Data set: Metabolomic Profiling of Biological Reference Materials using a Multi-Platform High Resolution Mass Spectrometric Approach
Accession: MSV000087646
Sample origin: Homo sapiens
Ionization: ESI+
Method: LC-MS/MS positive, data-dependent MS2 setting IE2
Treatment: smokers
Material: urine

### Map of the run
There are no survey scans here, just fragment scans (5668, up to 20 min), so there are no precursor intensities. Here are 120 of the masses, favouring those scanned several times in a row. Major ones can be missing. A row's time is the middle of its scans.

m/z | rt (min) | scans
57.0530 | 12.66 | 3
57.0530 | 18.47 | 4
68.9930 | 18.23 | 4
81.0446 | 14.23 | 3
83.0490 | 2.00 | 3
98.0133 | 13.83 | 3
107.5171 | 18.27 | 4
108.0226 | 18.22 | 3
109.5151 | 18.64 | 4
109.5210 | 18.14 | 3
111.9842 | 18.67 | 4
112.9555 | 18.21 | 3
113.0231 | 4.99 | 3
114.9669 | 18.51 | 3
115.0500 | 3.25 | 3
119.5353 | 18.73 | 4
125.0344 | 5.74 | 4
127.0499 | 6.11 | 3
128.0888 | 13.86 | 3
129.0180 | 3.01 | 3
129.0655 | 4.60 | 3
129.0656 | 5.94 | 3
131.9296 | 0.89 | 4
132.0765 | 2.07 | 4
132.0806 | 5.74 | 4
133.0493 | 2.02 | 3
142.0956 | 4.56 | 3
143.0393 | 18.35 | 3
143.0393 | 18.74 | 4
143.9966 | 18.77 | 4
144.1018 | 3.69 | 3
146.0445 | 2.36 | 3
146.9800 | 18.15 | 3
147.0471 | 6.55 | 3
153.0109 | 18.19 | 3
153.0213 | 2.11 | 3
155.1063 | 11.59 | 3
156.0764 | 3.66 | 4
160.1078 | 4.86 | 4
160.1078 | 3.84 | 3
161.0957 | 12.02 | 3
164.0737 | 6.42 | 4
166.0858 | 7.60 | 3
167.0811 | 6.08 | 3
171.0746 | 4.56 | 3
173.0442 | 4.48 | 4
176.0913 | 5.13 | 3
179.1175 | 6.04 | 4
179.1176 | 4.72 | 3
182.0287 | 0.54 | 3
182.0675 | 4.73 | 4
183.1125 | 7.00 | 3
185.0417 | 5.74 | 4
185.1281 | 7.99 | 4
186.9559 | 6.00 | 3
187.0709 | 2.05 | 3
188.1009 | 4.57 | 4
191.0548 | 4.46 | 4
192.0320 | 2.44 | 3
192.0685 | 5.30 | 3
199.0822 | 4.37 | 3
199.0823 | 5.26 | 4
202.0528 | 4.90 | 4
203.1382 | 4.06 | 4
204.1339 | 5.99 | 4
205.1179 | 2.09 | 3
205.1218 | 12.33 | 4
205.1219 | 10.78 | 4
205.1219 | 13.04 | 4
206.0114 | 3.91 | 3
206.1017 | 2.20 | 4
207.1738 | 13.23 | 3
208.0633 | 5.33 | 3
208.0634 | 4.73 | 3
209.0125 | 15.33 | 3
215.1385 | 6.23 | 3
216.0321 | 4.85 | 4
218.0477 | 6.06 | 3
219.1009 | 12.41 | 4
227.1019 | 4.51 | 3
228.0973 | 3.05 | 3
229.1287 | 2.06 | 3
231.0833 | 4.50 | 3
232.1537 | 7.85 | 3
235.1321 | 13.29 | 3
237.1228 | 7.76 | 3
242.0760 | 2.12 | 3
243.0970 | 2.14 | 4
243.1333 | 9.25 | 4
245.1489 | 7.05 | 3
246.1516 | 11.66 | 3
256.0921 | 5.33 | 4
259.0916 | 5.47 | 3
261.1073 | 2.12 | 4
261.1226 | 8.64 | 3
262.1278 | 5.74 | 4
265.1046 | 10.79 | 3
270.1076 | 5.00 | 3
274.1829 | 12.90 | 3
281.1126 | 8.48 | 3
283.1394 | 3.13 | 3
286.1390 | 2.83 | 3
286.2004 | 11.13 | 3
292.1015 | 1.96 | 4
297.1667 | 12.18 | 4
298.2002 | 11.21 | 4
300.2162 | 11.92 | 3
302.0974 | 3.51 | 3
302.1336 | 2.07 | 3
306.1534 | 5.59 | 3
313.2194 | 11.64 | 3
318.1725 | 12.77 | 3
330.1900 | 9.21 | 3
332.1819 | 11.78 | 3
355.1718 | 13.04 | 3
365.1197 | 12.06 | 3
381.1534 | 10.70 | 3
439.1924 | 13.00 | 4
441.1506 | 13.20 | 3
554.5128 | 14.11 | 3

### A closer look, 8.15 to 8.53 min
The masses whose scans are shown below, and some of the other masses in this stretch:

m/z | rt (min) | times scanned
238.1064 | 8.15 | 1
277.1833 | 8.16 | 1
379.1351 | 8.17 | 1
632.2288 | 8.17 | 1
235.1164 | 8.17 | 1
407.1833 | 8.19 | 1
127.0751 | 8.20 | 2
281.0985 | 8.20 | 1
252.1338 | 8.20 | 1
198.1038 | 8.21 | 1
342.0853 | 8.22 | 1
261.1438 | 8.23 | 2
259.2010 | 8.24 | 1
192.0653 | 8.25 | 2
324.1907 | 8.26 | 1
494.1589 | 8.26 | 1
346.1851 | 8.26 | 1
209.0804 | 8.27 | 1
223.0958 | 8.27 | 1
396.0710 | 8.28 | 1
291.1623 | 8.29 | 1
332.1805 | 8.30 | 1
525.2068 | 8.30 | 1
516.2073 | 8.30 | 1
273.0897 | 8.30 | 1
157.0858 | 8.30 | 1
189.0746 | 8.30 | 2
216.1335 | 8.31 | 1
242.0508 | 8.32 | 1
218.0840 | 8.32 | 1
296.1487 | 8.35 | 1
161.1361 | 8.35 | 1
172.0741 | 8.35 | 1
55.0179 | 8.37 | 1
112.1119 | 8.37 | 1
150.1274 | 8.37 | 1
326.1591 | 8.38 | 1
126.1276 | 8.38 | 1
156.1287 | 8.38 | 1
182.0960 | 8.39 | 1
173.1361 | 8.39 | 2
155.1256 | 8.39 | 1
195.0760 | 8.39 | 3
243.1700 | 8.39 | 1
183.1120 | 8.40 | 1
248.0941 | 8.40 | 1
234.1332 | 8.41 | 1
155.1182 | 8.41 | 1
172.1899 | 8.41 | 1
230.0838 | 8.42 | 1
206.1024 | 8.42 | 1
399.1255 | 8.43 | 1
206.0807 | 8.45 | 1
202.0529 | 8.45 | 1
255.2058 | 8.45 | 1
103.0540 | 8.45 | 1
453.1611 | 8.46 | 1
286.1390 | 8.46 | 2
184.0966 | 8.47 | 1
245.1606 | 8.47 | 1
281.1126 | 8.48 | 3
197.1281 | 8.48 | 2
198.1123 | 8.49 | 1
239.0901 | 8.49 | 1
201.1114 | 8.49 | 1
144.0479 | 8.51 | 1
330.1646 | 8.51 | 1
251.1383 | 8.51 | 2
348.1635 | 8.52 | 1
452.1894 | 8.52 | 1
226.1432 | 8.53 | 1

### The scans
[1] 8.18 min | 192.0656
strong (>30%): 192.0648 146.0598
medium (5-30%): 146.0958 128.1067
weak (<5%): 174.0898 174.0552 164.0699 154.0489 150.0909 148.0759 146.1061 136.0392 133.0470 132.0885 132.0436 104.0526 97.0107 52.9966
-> C10H10NO3+; most likely C10H9NO3 as [M+H]+. No structure assigned.
Chance of each structure for C10H9NO3 [M+H]+: (2-oxo-2,3-dihydro-1H-indol-3-yl)acetic acid, O=C(O)CC1C(O)=Nc2ccccc21, p=0.10; none of these, p=0.90
Peak assignments: m/z 192.0648 C10H10NO3+ (precursor); m/z 164.0699 C9H10NO2+ (CO lost); m/z 146.0598 C9H8NO+ (CH2O2 lost)

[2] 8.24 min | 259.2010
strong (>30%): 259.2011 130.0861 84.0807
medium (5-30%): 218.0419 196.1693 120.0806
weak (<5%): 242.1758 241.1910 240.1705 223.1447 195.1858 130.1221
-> C13H27N2O3+; most likely C13H26N2O3 as [M+H]+. No structure assigned. Class: Carboxylic acids and derivatives.
Peak assignments: m/z 259.2011 C13H27N2O3+ (precursor); m/z 241.1910 C13H25N2O2+ (H2O lost); m/z 196.1693 C12H22NO+ (CH5NO2 lost); m/z 130.0861 C6H12NO2+ (C7H15NO lost); m/z 120.0806 C8H10N+; m/z 84.0807 C5H10N+ (C8H17NO3 lost)

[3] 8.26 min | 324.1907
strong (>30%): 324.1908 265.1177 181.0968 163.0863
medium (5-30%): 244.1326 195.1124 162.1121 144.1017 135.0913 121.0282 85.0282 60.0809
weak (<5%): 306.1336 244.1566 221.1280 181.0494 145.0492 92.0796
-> Tentative composition C16H26N3O4+.
Peak assignments: m/z 324.1908 C16H26N3O4+ (precursor); m/z 265.1177 C13H17N2O4+ (C3H9N lost); m/z 244.1326 C15H18NO2+; m/z 195.1124 C10H15N2O2+ (C6H11NO2 lost); m/z 181.0968 C9H13N2O2+ (C7H13NO2 lost); m/z 163.0863 C9H11N2O+ (C7H15NO3 lost); m/z 162.1121 C7H16NO3+ (C9H10N2O lost); m/z 144.1017 C7H14NO2+ (C9H12N2O2 lost); m/z 135.0913 C8H11N2+ (C8H15NO4 lost); m/z 121.0282 C7H5O2+; m/z 85.0282 C4H5O2+; m/z 60.0809 C3H10N+

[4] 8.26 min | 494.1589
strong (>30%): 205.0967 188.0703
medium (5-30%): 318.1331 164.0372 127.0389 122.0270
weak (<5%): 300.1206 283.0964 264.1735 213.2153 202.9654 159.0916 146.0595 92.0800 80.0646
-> Fragments with one fitting formula: 127.0389 C6H7O3+. Formula candidates: C22H28N3O8S+ 0.11.

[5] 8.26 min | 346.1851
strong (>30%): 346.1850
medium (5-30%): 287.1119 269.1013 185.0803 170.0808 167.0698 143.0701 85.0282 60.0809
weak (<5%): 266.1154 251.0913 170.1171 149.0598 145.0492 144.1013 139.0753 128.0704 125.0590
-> C16H28NO7+; most likely C16H27NO7 as [M+H]+. No structure assigned. Class: Fatty Acyls.
Peak assignments: m/z 346.1850 C16H28NO7+ (precursor); m/z 287.1119 C13H19O7+ (C3H9N lost); m/z 269.1013 C13H17O6+; m/z 251.0913 C13H15O5+; m/z 185.0803 C9H13O4+ (C7H15NO3 lost); m/z 170.1171 C9H16NO2+ (C7H12O5 lost); m/z 170.0808 C8H12NO3+ (C8H16O4 lost); m/z 167.0698 C9H11O3+ (C7H17NO4 lost); m/z 149.0598 C9H9O2+; m/z 145.0492 C6H9O4+; m/z 144.1013 C7H14NO2+; m/z 143.0701 C7H11O3+; m/z 139.0753 C8H11O2+; m/z 128.0704 C6H10NO2+; m/z 125.0590 C7H9O2+; m/z 85.0282 C4H5O2+; m/z 60.0809 C3H10N+

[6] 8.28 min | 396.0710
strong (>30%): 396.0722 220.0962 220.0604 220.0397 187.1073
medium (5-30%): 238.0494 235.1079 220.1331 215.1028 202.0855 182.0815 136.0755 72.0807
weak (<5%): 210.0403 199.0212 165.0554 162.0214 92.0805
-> Neutral losses: C6H8O6 to 220.0397. Fragments with one fitting formula: 136.0755 C8H10NO+, 72.0807 C4H10N+. Formula candidates: C14H20Cl2N3O6+ 0.15.

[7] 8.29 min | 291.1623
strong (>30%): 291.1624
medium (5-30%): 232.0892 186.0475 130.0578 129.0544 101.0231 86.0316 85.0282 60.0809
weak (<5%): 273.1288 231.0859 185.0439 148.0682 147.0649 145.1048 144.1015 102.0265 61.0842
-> C13H24NO6+; most likely C13H23NO6 as [M+H]+. No structure assigned. The selected precursor is its M+1 isotope peak.

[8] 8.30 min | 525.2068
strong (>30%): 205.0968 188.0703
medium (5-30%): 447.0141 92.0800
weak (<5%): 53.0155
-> Formula candidates: C24H33N2O11+ 0.29.

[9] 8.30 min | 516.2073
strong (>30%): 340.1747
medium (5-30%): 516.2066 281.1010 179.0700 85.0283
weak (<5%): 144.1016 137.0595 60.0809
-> C23H34NO12+; most likely C23H33NO12 as [M+H]+. No structure assigned.
Chance of each structure for C23H33NO12 [M+H]+: COc1cc(CCC(=O)OC(CC(=O)[O-])C[N+](C)(C)C)ccc1OC1OC(C(=O)O)C(O)C(O)C1O (in silico), p=0.15; none of these, p=0.85
Peak assignments: m/z 516.2066 C23H34NO12+ (precursor); m/z 340.1747 C17H26NO6+ (C6H8O6 lost); m/z 281.1010 C14H17O6+; m/z 179.0700 C10H11O3+; m/z 137.0595 C8H9O2+; m/z 85.0283 C4H5O2+

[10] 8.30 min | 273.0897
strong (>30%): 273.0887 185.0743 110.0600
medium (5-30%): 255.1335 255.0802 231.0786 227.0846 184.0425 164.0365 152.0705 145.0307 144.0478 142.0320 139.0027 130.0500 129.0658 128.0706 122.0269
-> C11H17N2O4S+; most likely C11H16N2O4S as [M+H]+. No structure assigned. Class: Carboxylic acids and derivatives.
Chance of each structure for C11H16N2O4S [M+H]+: C=CN1CC(SCC(NC(C)=O)C(=O)O)CC1=O (in silico), p=0.05; CC(=O)NC(CSCc1c(C)noc1C)C(=O)O, p=0.04; CC(=O)NC(CSCc1nc(C)c(C)o1)C(=O)O, p=0.04; CC(=O)NC(CSC1CC(=O)C=C(N)C1)C(=O)O (in silico), p=0.04; none of these, p=0.83
Peak assignments: m/z 273.0887 C11H17N2O4S+ (precursor); m/z 255.0802 C11H15N2O3S+ (H2O lost); m/z 231.0786 C9H15N2O3S+ (C2H2O lost); m/z 227.0846 C10H15N2O2S+ (CH2O2 lost); m/z 185.0743 C8H13N2OS+ (C3H4O3 lost); m/z 184.0425 C8H10NO2S+ (C3H7NO2 lost); m/z 164.0365 C5H10NO3S+ (C6H7NO lost); m/z 152.0705 C8H10NO2+ (C3H7NO2S lost); m/z 145.0307 C6H9O2S+ (C5H8N2O2 lost); m/z 144.0478 C6H10NOS+ (C5H7NO3 lost); m/z 142.0320 C6H8NOS+ (C5H9NO3 lost); m/z 130.0500 C5H8NO3+ (C6H9NOS lost); m/z 129.0658 C5H9N2O2+ (C6H8O2S lost); m/z 128.0706 C6H10NO2+ (C5H7NO2S lost); m/z 122.0269 C3H8NO2S+ (C8H9NO2 lost); m/z 110.0600 C6H8NO+ (C5H9NO3S lost)

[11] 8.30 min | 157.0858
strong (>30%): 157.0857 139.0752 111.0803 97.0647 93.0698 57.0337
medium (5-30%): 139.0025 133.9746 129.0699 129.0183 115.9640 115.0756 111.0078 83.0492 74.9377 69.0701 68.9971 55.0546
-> The ion is C8H13O3+.
Peak assignments: m/z 157.0857 C8H13O3+ (precursor); m/z 139.0752 C8H11O2+ (H2O lost); m/z 115.0756 C6H11O2+ (C2H2O lost); m/z 111.0803 C7H11O+ (CH2O2 lost); m/z 97.0647 C6H9O+ (C2H4O2 lost); m/z 93.0698 C7H9+ (CH2O2 + H2O lost); m/z 83.0492 C5H7O+ (C3H6O2 lost); m/z 69.0701 C5H9+ (C3H4O3 lost); m/z 68.9971 C3HO2+ (C5H12O lost); m/z 57.0337 C3H5O+ (C5H8O2 lost); m/z 55.0546 C4H7+ (C4H6O3 lost)

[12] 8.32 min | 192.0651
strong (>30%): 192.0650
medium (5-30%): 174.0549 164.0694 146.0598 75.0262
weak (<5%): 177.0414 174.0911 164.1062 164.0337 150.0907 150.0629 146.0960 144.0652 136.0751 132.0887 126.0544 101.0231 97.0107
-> C10H10NO3+; most likely C10H9NO3 as [M+H]+. No structure assigned.
Chance of each structure for C10H9NO3 [M+H]+: (2-oxo-2,3-dihydro-1H-indol-3-yl)acetic acid, O=C(O)CC1C(O)=Nc2ccccc21, p=0.19; 7-hydroxy-2,6-dimethylisoindole-4,5-dione, CC1=C(O)c2cn(C)cc2C(=O)C1=O, p=0.05; none of these, p=0.76
Peak assignments: m/z 192.0650 C10H10NO3+ (precursor); m/z 177.0414 C9H7NO3+•; m/z 174.0549 C10H8NO2+ (H2O lost); m/z 164.0694 C9H10NO2+ (CO lost); m/z 164.0337 C8H6NO3+ (C2H4 lost); m/z 146.0598 C9H8NO+ (CH2O2 lost); m/z 136.0751 C8H10NO+ (C2O2 lost); m/z 126.0544 C6H8NO2+ (C4H2O lost); m/z 101.0231 C4H5O3+ (C6H5N lost)

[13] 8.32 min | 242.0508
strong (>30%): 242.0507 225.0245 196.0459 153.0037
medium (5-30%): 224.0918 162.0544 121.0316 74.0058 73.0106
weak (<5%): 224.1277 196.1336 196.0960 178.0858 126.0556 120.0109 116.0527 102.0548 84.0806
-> C7H16NO4S2+; most likely C7H15NO4S2 as [M+H]+. No structure assigned. Class: Carboxylic acids and derivatives.
Chance of each structure for C7H15NO4S2 [M+H]+: 2-amino-3-(3-methylsulfonylpropylsulfanyl)propanoic acid, CS(=O)(=O)CCCSCC(N)C(=O)O (in silico), p=0.13; none of these, p=0.87
Peak assignments: m/z 242.0507 C7H16NO4S2+ (precursor); m/z 225.0245 C7H13O4S2+ (NH3 lost); m/z 196.0459 C6H14NO2S2+ (CH2O2 lost); m/z 153.0037 C4H9O2S2+ (C3H7NO2 lost); m/z 121.0316 C4H9O2S+ (C3H7NO2S lost); m/z 102.0548 C4H8NO2+ (C3H8O2S2 lost); m/z 74.0058 C2H4NS+ (C5H12O4S lost); m/z 73.0106 C3H5S+ (C4H11NO4S lost)

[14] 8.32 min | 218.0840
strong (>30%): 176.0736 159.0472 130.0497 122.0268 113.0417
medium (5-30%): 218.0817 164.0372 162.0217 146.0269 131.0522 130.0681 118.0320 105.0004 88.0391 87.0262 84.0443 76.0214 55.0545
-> C9H16NO3S+; most likely C9H15NO3S as [M+H]+. No structure assigned. Class: Carboxylic acids and derivatives.
Peak assignments: m/z 218.0817 C9H16NO3S+ (precursor); m/z 176.0736 C7H14NO2S+ (C2H2O lost); m/z 164.0372 C5H10NO3S+ (C4H6 lost); m/z 162.0217 C5H8NO3S+ (C4H8 lost); m/z 159.0472 C7H11O2S+ (C2H5NO lost); m/z 146.0269 C5H8NO2S+ (C4H8O lost); m/z 130.0681 C6H12NS+ (C3H4O3 lost); m/z 130.0497 C5H8NO3+ (C4H8S lost); m/z 122.0268 C3H8NO2S+ (C6H8O lost); m/z 118.0320 C4H8NOS+ (C5H8O2 lost); m/z 113.0417 C6H9S+ (C3H7NO3 lost); m/z 105.0004 C3H5O2S+ (C6H11NO lost); m/z 88.0391 C3H6NO2+ (C6H10OS lost); m/z 87.0262 C4H7S+ (C5H9NO3 lost); m/z 84.0443 C4H6NO+ (C5H10O2S lost); m/z 76.0214 C2H6NS+ (C7H10O3 lost); m/z 55.0545 C4H7+ (C5H9NO3S lost)

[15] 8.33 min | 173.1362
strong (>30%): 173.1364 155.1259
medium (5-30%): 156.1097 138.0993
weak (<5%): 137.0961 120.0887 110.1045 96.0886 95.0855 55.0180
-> The ion is C9H18NO2+. The selected precursor is its M+1 isotope peak.

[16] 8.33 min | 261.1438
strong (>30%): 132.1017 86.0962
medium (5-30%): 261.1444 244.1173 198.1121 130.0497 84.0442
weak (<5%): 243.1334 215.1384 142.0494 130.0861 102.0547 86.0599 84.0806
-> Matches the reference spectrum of gamma-Glutamylleucine. Formula C11H20N2O5, ion [M+H]+, structure CC(C)CC(NC(=O)CCC(N)C(=O)O)C(=O)O. No standard was run, so an isomer is possible. Compound class: Organic acids and derivatives > Carboxylic acids and derivatives.
Peak assignments: m/z 261.1444 C11H21N2O5+ (precursor); m/z 244.1173 C11H18NO5+ (NH3 lost); m/z 243.1334 C11H19N2O4+ (H2O lost); m/z 198.1121 C10H16NO3+ (CH5NO2 lost); m/z 142.0494 C6H8NO3+ (C5H13NO2 lost); m/z 132.1017 C6H14NO2+ (C5H7NO3 lost); m/z 130.0497 C5H8NO3+ (C6H13NO2 lost); m/z 102.0547 C4H8NO2+ (C7H13NO3 lost); m/z 86.0962 C5H12N+ (C6H9NO5 lost); m/z 86.0599 C4H8NO+ (C7H13NO4 lost); m/z 84.0442 C4H6NO+ (C7H15NO4 lost)

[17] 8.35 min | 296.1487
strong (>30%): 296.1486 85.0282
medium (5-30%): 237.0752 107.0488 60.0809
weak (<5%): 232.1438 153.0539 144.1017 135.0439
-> The ion is C15H22NO5+. Class: Fatty Acyls.
Peak assignments: m/z 296.1486 C15H22NO5+ (precursor); m/z 237.0752 C12H13O5+ (C3H9N lost); m/z 107.0488 C7H7O+ (C8H15NO4 lost); m/z 85.0282 C4H5O2+; m/z 60.0809 C3H10N+

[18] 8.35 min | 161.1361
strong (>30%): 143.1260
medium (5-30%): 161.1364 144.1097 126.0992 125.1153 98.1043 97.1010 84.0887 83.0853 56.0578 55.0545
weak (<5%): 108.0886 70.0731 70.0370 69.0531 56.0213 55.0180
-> The ion is C8H18NO2+. The selected precursor is its M+1 isotope peak.

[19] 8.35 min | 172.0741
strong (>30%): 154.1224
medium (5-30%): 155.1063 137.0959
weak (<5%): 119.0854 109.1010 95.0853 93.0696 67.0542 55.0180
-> Not annotated.

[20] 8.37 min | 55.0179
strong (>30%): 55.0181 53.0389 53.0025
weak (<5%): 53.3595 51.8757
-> The ion is C3H3O+. Possibly formed in the source.

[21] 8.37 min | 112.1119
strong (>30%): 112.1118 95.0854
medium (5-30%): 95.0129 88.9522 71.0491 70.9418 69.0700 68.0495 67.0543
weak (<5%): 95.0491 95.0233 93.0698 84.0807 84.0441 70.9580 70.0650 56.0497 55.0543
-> The ion is C7H14N+.
Peak assignments: m/z 112.1118 C7H14N+ (precursor); m/z 95.0854 C7H11+ (NH3 lost); m/z 70.0650 C4H8N+ (C3H6 lost); m/z 69.0700 C5H9+ (C2H5N lost); m/z 68.0495 C4H6N+ (C3H8 lost); m/z 67.0543 C5H7+ (C2H7N lost)

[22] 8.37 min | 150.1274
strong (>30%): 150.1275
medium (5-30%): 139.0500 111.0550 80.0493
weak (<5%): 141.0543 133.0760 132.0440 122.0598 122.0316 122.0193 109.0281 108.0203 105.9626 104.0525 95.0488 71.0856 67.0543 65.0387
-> The ion is C10H16N+.
Peak assignments: m/z 150.1275 C10H16N+ (precursor); m/z 80.0493 C5H6N+ (C5H10 lost); m/z 71.0856 C5H11+ (C5H5N lost)

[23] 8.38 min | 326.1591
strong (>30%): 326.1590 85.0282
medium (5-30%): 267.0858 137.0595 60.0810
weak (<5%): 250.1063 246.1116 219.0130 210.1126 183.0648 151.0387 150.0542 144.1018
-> The ion is C16H24NO6+.
Peak assignments: m/z 326.1590 C16H24NO6+ (precursor); m/z 267.0858 C13H15O6+ (C3H9N lost); m/z 150.0542 C8H8NO2+ (C8H16O4 lost); m/z 144.1018 C7H14NO2+ (C9H10O4 lost); m/z 137.0595 C8H9O2+ (C8H15NO4 lost); m/z 85.0282 C4H5O2+; m/z 60.0810 C3H10N+

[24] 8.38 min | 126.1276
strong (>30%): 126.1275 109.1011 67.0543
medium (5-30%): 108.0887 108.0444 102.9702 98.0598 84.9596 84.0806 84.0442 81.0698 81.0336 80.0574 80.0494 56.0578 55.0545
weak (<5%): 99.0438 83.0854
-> C8H16N+; most likely C8H15N as [M+H]+. No structure assigned.
Peak assignments: m/z 126.1275 C8H16N+ (precursor); m/z 109.1011 C8H13+ (NH3 lost); m/z 84.0806 C5H10N+ (C3H6 lost); m/z 83.0854 C6H11+ (C2H5N lost); m/z 81.0698 C6H9+ (C2H7N lost); m/z 67.0543 C5H7+ (C3H9N lost); m/z 55.0545 C4H7+ (C4H9N lost)

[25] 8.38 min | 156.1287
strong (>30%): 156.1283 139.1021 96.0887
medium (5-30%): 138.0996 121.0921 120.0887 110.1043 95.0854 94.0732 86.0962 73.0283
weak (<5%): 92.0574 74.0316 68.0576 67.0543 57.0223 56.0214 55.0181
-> Neutral losses: NH3 to 139.1021.

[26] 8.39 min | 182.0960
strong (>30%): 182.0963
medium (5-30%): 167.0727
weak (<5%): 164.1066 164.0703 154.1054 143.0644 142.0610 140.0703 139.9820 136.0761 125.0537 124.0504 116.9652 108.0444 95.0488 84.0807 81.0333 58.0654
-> C13H12N+; most likely C13H11N as [M+H]+. No structure assigned.

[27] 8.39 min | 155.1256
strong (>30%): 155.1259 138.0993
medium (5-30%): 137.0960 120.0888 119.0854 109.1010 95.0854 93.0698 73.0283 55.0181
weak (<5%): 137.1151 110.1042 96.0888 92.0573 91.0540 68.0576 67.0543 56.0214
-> The ion is C9H16NO+. The selected precursor is its M+1 isotope peak.

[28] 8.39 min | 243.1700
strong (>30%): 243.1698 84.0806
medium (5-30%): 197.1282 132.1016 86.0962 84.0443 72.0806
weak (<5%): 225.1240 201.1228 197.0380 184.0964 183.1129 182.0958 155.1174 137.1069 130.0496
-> The ion is C12H23N2O3+. Class: Carboxylic acids and derivatives.
Peak assignments: m/z 243.1698 C12H23N2O3+ (precursor); m/z 197.1282 C10H17N2O2+ (C2H6O lost); m/z 132.1016 C6H14NO2+ (C6H9NO lost); m/z 86.0962 C5H12N+ (C7H11NO3 lost); m/z 84.0806 C5H10N+ (C7H13NO3 lost); m/z 84.0443 C4H6NO+ (C8H17NO2 lost); m/z 72.0806 C4H10N+ (C8H13NO3 lost)

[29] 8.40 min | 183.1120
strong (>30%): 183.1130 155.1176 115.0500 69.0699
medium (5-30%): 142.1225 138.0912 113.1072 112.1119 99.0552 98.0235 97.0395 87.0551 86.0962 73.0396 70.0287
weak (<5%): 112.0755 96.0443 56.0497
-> Tentative composition C9H15N2O2+.
Peak assignments: m/z 183.1130 C9H15N2O2+ (precursor); m/z 155.1176 C8H15N2O+ (CO lost); m/z 138.0912 C8H12NO+ (CH3NO lost); m/z 115.0500 C4H7N2O2+ (C5H8 lost); m/z 113.1072 C6H13N2+ (C3H2O2 lost); m/z 112.1119 C7H14N+ (C2HNO2 lost); m/z 112.0755 C6H10NO+ (C3H5NO lost); m/z 99.0552 C4H7N2O+ (C5H8O lost); m/z 98.0235 C4H4NO2+ (C5H11N lost); m/z 97.0395 C4H5N2O+ (C5H10O lost); m/z 96.0443 C5H6NO+ (C4H9NO lost); m/z 87.0551 C3H7N2O+ (C6H8O lost); m/z 86.0962 C5H12N+ (C4H3NO2 lost); m/z 73.0396 C2H5N2O+ (C7H10O lost); m/z 70.0287 C3H4NO+ (C6H11NO lost); m/z 69.0699 C5H9+ (C4H6N2O2 lost); m/z 56.0497 C3H6N+ (C6H9NO2 lost)

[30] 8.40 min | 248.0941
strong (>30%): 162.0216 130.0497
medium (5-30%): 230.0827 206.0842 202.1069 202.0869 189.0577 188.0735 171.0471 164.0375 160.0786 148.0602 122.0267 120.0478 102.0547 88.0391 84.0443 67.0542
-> C10H18NO4S+; most likely C10H17NO4S as [M+H]+. No structure assigned. Class: Carboxylic acids and derivatives.
Chance of each structure for C10H17NO4S [M+H]+: 2-acetamido-3-(2-hydroxycyclopentyl)sulfanylpropanoic acid, CC(=O)NC(CSC1CCCC1O)C(=O)O, p=0.39; none of these, p=0.61
Peak assignments: m/z 206.0842 C8H16NO3S+ (C2H2O lost); m/z 202.1069 C9H16NO4+ (CH2S lost); m/z 189.0577 C8H13O3S+ (C2H5NO lost); m/z 188.0735 C8H14NO2S+ (C2H4O2 lost); m/z 171.0471 C8H11O2S+ (C2H7NO2 lost); m/z 164.0375 C5H10NO3S+ (C5H8O lost); m/z 162.0216 C5H8NO3S+ (C5H10O lost); m/z 160.0786 C7H14NOS+ (C3H4O3 lost); m/z 148.0602 C5H10NO4+ (C5H8S lost); m/z 130.0497 C5H8NO3+ (C5H10OS lost); m/z 122.0267 C3H8NO2S+ (C7H10O2 lost); m/z 120.0478 C4H10NOS+ (C6H8O3 lost); m/z 102.0547 C4H8NO2+ (C6H10O2S lost); m/z 88.0391 C3H6NO2+ (C7H12O2S lost); m/z 84.0443 C4H6NO+ (C6H12O3S lost); m/z 67.0542 C5H7+ (C5H11NO4S lost)

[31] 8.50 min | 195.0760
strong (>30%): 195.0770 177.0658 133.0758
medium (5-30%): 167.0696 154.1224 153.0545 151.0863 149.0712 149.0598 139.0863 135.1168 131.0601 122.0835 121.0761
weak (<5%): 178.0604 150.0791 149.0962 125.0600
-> The ion is C9H11N2O3+.
Peak assignments: m/z 195.0770 C9H11N2O3+ (precursor); m/z 177.0658 C9H9N2O2+ (H2O lost); m/z 153.0545 C8H9O3+ (CH2N2 lost); m/z 151.0863 C8H11N2O+ (CO2 lost); m/z 149.0712 C8H9N2O+ (CH2O2 lost); m/z 139.0863 C7H11N2O+ (C2O2 lost); m/z 133.0758 C8H9N2+ (CH2O3 lost); m/z 131.0601 C8H7N2+ (CH2O2 + H2O lost); m/z 125.0600 C7H9O2+ (C2H2N2O lost); m/z 121.0761 C7H9N2+ (C2H2O3 lost)

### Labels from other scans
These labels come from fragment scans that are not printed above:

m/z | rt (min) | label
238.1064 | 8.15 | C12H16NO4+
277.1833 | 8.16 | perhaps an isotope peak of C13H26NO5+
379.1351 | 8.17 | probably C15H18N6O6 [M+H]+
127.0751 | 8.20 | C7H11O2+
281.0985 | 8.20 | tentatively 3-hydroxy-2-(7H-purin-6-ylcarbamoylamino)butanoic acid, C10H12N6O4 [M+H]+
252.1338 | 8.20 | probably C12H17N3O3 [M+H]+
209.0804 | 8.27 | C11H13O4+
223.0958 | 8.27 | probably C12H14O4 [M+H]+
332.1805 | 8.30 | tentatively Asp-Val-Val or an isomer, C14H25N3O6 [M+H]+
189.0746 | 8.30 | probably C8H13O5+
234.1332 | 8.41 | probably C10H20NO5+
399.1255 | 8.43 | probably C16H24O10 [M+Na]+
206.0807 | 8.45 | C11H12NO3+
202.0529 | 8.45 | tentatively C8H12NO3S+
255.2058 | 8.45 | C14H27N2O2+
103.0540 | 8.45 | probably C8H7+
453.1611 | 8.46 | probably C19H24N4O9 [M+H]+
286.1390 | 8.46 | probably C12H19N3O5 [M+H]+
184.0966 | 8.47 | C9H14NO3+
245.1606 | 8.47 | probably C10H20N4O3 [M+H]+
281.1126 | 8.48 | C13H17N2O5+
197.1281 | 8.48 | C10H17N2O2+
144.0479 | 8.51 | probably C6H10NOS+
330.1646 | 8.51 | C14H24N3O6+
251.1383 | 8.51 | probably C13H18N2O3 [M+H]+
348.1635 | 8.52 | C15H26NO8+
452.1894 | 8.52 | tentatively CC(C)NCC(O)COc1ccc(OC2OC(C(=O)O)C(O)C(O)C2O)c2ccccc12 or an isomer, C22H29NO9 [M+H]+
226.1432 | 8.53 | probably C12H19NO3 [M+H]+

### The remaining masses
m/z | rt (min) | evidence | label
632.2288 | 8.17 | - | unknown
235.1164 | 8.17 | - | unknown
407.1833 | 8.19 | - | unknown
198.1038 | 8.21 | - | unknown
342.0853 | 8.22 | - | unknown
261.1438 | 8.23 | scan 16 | putatively gamma-Glutamylleucine or an isomer, C11H20N2O5 [M+H]+
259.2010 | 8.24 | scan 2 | probably C13H26N2O3 [M+H]+
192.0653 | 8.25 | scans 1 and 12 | probably C10H9NO3 [M+H]+
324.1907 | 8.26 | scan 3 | tentatively C16H26N3O4+
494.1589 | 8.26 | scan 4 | unknown
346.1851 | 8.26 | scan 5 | probably C16H27NO7 [M+H]+
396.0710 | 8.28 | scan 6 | unknown
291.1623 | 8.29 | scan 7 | perhaps an isotope peak of C13H24NO6+
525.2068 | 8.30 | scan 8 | unknown
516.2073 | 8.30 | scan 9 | probably C23H33NO12 [M+H]+
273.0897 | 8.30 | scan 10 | probably C11H16N2O4S [M+H]+
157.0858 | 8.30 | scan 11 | C8H13O3+
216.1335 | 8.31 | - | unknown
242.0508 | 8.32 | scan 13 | probably C7H15NO4S2 [M+H]+
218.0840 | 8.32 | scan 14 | probably C9H15NO3S [M+H]+
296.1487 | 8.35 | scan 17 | C15H22NO5+
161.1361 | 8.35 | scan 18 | perhaps an isotope peak of C8H18NO2+
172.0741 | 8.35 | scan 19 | unknown
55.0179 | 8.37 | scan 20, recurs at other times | probably C3H3O+ (perhaps background, or a peak's tail)
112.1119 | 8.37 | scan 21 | C7H14N+
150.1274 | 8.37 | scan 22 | C10H16N+
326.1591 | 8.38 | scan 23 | C16H24NO6+
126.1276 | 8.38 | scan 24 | probably C8H15N [M+H]+
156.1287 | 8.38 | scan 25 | unknown
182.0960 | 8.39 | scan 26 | probably C13H11N [M+H]+
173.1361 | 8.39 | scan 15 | perhaps an isotope peak of C9H18NO2+
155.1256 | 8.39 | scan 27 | perhaps an isotope peak of C9H16NO+
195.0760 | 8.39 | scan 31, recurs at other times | C9H11N2O3+ (perhaps background, or a peak's tail)
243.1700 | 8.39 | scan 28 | C12H23N2O3+
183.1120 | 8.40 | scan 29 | tentatively C9H15N2O2+
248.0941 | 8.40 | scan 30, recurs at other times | probably C10H17NO4S [M+H]+ (perhaps background, or a peak's tail)
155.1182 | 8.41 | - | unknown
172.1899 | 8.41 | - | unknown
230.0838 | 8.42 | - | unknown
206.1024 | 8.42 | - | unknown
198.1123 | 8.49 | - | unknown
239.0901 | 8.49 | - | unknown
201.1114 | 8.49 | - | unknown